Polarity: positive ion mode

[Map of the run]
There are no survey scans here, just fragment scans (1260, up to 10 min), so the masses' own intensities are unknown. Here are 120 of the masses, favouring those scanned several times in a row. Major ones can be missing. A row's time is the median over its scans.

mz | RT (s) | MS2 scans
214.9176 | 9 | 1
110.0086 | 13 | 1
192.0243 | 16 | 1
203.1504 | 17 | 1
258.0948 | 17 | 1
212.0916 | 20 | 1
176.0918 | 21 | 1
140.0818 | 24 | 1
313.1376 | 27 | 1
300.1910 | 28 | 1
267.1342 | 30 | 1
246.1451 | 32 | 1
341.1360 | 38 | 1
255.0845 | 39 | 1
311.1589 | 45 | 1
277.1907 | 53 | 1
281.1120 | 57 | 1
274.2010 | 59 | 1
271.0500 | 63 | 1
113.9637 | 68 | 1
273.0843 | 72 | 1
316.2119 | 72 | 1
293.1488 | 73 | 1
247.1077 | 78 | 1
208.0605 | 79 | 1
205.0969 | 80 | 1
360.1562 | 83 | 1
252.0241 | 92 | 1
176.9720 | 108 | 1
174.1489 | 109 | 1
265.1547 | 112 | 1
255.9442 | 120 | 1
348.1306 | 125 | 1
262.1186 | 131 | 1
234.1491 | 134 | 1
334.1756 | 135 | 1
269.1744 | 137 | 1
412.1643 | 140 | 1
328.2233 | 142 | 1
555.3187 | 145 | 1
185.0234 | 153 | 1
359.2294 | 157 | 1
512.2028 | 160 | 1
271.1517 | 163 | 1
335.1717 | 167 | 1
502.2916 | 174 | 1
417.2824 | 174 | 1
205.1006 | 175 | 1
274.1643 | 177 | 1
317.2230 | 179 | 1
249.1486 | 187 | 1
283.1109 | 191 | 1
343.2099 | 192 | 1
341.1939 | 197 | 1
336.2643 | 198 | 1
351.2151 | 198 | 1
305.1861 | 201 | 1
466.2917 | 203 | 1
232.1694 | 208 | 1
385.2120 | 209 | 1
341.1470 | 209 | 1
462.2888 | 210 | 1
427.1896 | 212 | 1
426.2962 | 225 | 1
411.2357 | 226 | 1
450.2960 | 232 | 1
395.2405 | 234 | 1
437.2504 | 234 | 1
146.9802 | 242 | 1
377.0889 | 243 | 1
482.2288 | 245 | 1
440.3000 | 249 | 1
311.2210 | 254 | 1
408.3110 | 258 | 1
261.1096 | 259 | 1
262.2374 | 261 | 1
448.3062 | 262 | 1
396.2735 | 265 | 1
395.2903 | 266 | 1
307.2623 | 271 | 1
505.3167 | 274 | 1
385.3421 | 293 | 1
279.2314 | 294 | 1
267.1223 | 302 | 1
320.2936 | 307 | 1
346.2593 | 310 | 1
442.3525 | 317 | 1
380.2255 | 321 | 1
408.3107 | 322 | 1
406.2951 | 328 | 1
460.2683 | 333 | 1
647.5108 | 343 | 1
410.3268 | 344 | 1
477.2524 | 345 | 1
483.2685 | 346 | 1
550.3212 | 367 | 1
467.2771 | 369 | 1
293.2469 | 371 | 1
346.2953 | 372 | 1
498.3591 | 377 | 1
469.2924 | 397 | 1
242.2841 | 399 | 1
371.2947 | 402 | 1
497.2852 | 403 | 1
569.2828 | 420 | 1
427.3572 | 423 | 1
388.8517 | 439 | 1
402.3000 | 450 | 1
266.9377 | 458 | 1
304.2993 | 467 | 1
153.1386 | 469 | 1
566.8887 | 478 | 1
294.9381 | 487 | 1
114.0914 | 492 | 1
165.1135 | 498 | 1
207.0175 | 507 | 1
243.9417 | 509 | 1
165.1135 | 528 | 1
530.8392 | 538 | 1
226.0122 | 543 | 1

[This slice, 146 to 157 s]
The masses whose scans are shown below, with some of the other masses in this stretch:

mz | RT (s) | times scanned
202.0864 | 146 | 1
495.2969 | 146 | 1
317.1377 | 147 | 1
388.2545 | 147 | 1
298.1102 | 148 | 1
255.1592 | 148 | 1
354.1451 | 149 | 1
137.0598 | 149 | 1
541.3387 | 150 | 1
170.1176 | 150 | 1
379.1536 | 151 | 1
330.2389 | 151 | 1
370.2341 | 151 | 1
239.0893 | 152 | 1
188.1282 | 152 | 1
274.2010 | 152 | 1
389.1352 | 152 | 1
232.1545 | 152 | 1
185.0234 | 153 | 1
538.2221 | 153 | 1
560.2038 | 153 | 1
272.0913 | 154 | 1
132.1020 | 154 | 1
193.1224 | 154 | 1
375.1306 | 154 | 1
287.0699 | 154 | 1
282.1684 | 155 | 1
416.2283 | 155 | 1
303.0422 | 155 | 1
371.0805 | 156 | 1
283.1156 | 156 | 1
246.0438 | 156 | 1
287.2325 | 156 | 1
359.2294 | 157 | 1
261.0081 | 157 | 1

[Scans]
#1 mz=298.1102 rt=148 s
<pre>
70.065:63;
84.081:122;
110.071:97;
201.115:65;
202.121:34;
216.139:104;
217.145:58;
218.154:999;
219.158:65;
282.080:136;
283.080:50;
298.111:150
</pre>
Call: Tentative composition C12H21NNaO4S+. This ion alone may not settle the call. Some main peaks are unassigned, so the spectrum may be mixed.

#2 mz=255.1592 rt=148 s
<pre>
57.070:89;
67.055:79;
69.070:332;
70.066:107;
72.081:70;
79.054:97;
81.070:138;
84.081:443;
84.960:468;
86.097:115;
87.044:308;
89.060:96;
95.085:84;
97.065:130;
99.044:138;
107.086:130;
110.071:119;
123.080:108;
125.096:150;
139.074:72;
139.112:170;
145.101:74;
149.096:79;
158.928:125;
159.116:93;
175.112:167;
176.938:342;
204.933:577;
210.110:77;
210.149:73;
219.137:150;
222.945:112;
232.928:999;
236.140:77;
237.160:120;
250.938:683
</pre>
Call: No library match. No formula scored well. Neutral losses: 2 H2O to 219.137. By mass alone: 139.112 C9H15O+, 125.096 C8H13O+, 87.044 C4H7O2+, 84.081 C5H10N+, 69.070 C5H9+. Often a marker: 84.081 (lysine or pipecolate immonium); isomers are possible.

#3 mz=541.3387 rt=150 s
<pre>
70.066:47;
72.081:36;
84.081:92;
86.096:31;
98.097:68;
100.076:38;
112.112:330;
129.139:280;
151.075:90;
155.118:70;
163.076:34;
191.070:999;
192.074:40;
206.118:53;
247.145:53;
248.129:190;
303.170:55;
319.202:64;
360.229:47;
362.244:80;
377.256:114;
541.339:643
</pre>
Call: Peaks explained: 191.070 C11H11O3+, 112.112 C7H14N+. Ion C30H45N4O5+, likely [M+H]+ of C30H44N4O5; structure open. (p = 0.90)

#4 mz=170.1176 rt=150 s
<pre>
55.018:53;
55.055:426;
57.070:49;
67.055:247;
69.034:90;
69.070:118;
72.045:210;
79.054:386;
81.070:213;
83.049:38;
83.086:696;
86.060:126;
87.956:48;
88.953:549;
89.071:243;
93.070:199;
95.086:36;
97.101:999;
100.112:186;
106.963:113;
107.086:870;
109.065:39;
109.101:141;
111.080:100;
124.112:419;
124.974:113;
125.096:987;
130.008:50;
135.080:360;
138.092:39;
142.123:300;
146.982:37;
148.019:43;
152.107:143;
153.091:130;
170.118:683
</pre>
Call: Assigned ions: 125.096 C8H13O+, 107.086 C8H11+, 97.101 C7H13+, 83.086 C6H11+. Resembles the [M+H-H2O]+ spectrum of Azelaic acid (O=C(O)CCCCCCCC(=O)O, m/z 171.1016); the precursor differs by +HN -O. (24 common, 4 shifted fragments) That gives C9H16NO2+. The scaffold is a hypothesis.

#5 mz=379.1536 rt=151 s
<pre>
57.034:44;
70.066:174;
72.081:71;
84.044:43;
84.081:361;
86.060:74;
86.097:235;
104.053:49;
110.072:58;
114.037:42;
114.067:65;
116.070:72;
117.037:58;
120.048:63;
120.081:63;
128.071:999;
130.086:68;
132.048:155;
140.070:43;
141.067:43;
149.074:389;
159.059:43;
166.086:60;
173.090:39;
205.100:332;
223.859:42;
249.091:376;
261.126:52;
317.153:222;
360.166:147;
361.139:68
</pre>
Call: Fragments: 249.091 C9H17N2O4S+, 205.100 C8H17N2O2S+, 149.074 C5H13N2OS+, 128.071 C6H10NO2+, 86.097 C5H12N+, 84.081 C5H10N+. Tentative composition C15H27N2O7S+. (p = 0.53)

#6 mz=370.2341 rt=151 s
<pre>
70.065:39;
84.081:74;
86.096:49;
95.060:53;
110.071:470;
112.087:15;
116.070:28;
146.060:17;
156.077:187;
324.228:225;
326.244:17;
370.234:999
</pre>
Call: Assigned product ions: 324.228 C17H30N3O3+, 110.071 C5H8N3+. Tentative composition C18H32N3O5+. (p = 0.84) Class: Carboxylic acids and derivatives.

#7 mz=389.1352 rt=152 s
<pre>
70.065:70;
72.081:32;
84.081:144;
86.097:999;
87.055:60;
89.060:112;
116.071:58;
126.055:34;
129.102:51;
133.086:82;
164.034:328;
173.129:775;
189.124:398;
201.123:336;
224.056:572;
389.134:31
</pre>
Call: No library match. Tentative formulas, best first: C19H21N2O7+ 0.31. By mass alone: 133.086 C6H13O3+, 89.060 C4H9O2+, 86.097 C5H12N+, 84.081 C5H10N+, 70.065 C4H8N+. Often a marker: 86.097 (leucine or isoleucine immonium); isomers are possible.

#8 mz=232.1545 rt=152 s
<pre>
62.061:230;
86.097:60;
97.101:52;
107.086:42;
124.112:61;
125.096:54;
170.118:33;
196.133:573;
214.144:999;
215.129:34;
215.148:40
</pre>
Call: Assigned product ions: 214.144 C11H20NO3+, 196.133 C11H18NO2+, 125.096 C8H13O+, 124.112 C8H14N+, 86.097 C5H12N+, 62.061 C2H8NO+. Composition C11H22NO4+; not identified further. (p = 1.00) Class: Hydroxy acids and derivatives.

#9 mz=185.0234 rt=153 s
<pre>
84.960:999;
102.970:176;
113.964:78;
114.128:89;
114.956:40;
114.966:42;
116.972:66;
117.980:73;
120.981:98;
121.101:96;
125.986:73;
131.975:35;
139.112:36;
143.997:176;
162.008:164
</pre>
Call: Probably not a sample metabolite as such: calcium adduct ion, CaC5H9N2O3+. (p = 0.93)

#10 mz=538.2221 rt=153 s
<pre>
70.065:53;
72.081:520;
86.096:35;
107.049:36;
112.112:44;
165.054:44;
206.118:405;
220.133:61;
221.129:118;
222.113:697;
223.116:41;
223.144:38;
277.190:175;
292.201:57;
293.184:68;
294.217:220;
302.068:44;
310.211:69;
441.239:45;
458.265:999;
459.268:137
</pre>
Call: Peaks explained: 458.265 C25H36N3O5+, 222.113 C12H16NO3+, 72.081 C4H10N+. Ion C25H36N3O8S+, likely [M+H]+ of C25H35N3O8S; structure open. (p = 0.94)

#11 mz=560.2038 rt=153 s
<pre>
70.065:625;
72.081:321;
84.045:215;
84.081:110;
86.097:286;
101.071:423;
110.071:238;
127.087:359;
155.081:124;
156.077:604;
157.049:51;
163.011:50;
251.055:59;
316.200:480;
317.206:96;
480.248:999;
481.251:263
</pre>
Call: Elutes with scan 10, and together they fit one molecule, C25H35N3O8S, as [M+H]+ there and [M+Na]+ here. That would make the ion C25H35N3NaO8S+.

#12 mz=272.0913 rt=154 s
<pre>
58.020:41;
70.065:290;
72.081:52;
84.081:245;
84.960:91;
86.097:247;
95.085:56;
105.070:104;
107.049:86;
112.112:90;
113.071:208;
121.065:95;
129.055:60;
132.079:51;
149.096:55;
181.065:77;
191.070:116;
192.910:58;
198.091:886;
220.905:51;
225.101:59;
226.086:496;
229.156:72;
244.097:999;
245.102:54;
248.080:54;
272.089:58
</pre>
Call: Fragments: 244.097 C14H14NO3+, 226.086 C14H12NO2+, 198.091 C13H12NO+, 70.065 C4H8N+. Ion C15H14NO4+, likely [M+H]+ of C15H13NO4; structure open. (p = 0.73)

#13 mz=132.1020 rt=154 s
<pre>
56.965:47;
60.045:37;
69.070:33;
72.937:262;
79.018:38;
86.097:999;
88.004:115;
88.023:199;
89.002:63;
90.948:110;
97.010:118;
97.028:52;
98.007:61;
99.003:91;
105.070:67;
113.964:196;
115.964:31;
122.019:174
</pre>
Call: Ion C6H14NO2+, likely [M+H]+ of C6H13NO2; structure open. Some main peaks are unassigned, so the spectrum may be mixed.

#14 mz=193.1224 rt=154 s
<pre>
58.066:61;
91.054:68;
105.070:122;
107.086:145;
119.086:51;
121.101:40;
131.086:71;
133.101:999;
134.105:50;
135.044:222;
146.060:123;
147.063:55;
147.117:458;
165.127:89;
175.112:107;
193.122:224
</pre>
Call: Fragment formulas: 175.112 C12H15O+, 147.117 C11H15+, 135.044 C8H7O2+, 133.101 C10H13+, 107.086 C8H11+, 105.070 C8H9+. Composition C12H17O2+; not identified further. (p = 1.00)

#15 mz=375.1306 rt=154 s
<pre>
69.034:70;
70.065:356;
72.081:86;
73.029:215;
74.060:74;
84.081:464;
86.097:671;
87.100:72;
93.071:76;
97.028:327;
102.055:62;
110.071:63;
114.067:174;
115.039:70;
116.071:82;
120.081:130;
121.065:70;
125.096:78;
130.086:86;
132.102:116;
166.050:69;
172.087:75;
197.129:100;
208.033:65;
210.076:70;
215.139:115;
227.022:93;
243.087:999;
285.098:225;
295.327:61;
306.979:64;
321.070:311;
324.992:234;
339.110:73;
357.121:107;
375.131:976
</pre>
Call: Fragment formulas: 86.097 C5H12N+, 84.081 C5H10N+. Tentative composition C17H19N4O6+. (p = 0.68).
Candidates for C17H18N4O6 [M+H]+, with the chance of each: Vitamin B2 aldehyde, Cc1cc2nc3c(=O)[nH]c(=O)nc-3n(CC(O)C(O)C(O)C=O)c2cc1C, p=41% | Cc1cc2nc3c(=O)[nH]c(=O)nc-3n(CC3OC(O)C(O)C3O)c2cc1C, p=11% | Cc1cc2nc3c(=O)[nH]c(=O)nc-3n(C3OCC(O)C(O)C3O)c2cc1C, p=6% | something else, p=42%

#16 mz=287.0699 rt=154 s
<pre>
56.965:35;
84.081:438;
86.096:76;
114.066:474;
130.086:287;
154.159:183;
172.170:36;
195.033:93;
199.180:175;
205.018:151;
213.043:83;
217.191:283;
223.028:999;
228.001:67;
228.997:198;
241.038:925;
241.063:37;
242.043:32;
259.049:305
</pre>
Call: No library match. No formula scored well. By mass alone: 86.096 C5H12N+, 84.081 C5H10N+. Often a marker: 84.081 (lysine or pipecolate immonium); isomers are possible.

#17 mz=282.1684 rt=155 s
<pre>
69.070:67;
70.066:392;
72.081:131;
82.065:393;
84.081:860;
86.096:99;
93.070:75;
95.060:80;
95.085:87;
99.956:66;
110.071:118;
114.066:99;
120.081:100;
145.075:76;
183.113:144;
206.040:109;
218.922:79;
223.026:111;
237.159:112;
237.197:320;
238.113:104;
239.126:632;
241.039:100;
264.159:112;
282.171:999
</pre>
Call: Tentative composition C15H24NO4+. This ion alone may not settle the call. (p = 0.54)

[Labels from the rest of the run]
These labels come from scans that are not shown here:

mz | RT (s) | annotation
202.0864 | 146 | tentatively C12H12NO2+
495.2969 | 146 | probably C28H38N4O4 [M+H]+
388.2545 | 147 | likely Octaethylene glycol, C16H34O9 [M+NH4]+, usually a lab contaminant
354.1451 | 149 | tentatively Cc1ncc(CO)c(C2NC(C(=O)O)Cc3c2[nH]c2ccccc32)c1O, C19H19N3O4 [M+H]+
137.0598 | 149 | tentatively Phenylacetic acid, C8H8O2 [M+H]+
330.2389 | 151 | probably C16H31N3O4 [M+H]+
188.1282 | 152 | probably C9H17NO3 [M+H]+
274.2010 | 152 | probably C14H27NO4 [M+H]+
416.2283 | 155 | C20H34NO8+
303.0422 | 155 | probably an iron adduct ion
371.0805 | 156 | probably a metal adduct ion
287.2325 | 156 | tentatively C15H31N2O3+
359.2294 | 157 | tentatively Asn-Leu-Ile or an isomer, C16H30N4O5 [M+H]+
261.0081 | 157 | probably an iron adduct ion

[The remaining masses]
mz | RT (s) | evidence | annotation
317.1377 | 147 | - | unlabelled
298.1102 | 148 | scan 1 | tentatively C12H21NNaO4S+ (the spectrum may be mixed)
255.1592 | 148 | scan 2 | unlabelled
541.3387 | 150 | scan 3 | probably C30H44N4O5 [M+H]+
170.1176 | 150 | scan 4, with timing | probably [M+H-H2O]+ of the molecule that gives 188.1282 (C9H17NO3)
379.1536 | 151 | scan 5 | tentatively C15H27N2O7S+
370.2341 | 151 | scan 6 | tentatively C18H32N3O5+
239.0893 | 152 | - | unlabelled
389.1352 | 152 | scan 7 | unlabelled
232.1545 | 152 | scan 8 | C11H22NO4+
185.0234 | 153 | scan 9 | probably a calcium adduct ion
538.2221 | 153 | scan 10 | probably C25H35N3O8S [M+H]+
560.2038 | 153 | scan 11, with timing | probably [M+Na]+ of the molecule that gives 538.2221 (C25H35N3O8S)
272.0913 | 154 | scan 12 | probably C15H13NO4 [M+H]+
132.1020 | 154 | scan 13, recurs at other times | probably C6H13NO2 [M+H]+ (the spectrum may be mixed) (perhaps background, or a peak's tail)
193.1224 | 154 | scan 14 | C12H17O2+
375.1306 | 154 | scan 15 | tentatively C17H19N4O6+
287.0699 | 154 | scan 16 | unlabelled
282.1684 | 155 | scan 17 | tentatively C15H24NO4+
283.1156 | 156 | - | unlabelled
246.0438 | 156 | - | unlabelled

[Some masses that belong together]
- At 152 s, 2 masses probably come from one molecule, C9H17NO3: 188.1282 [M+H]+ and 170.1176 [M+H-H2O]+.
- At 153 s, 2 masses probably come from one molecule, C25H35N3O8S: 538.2221 [M+H]+ and 560.2038 [M+Na]+.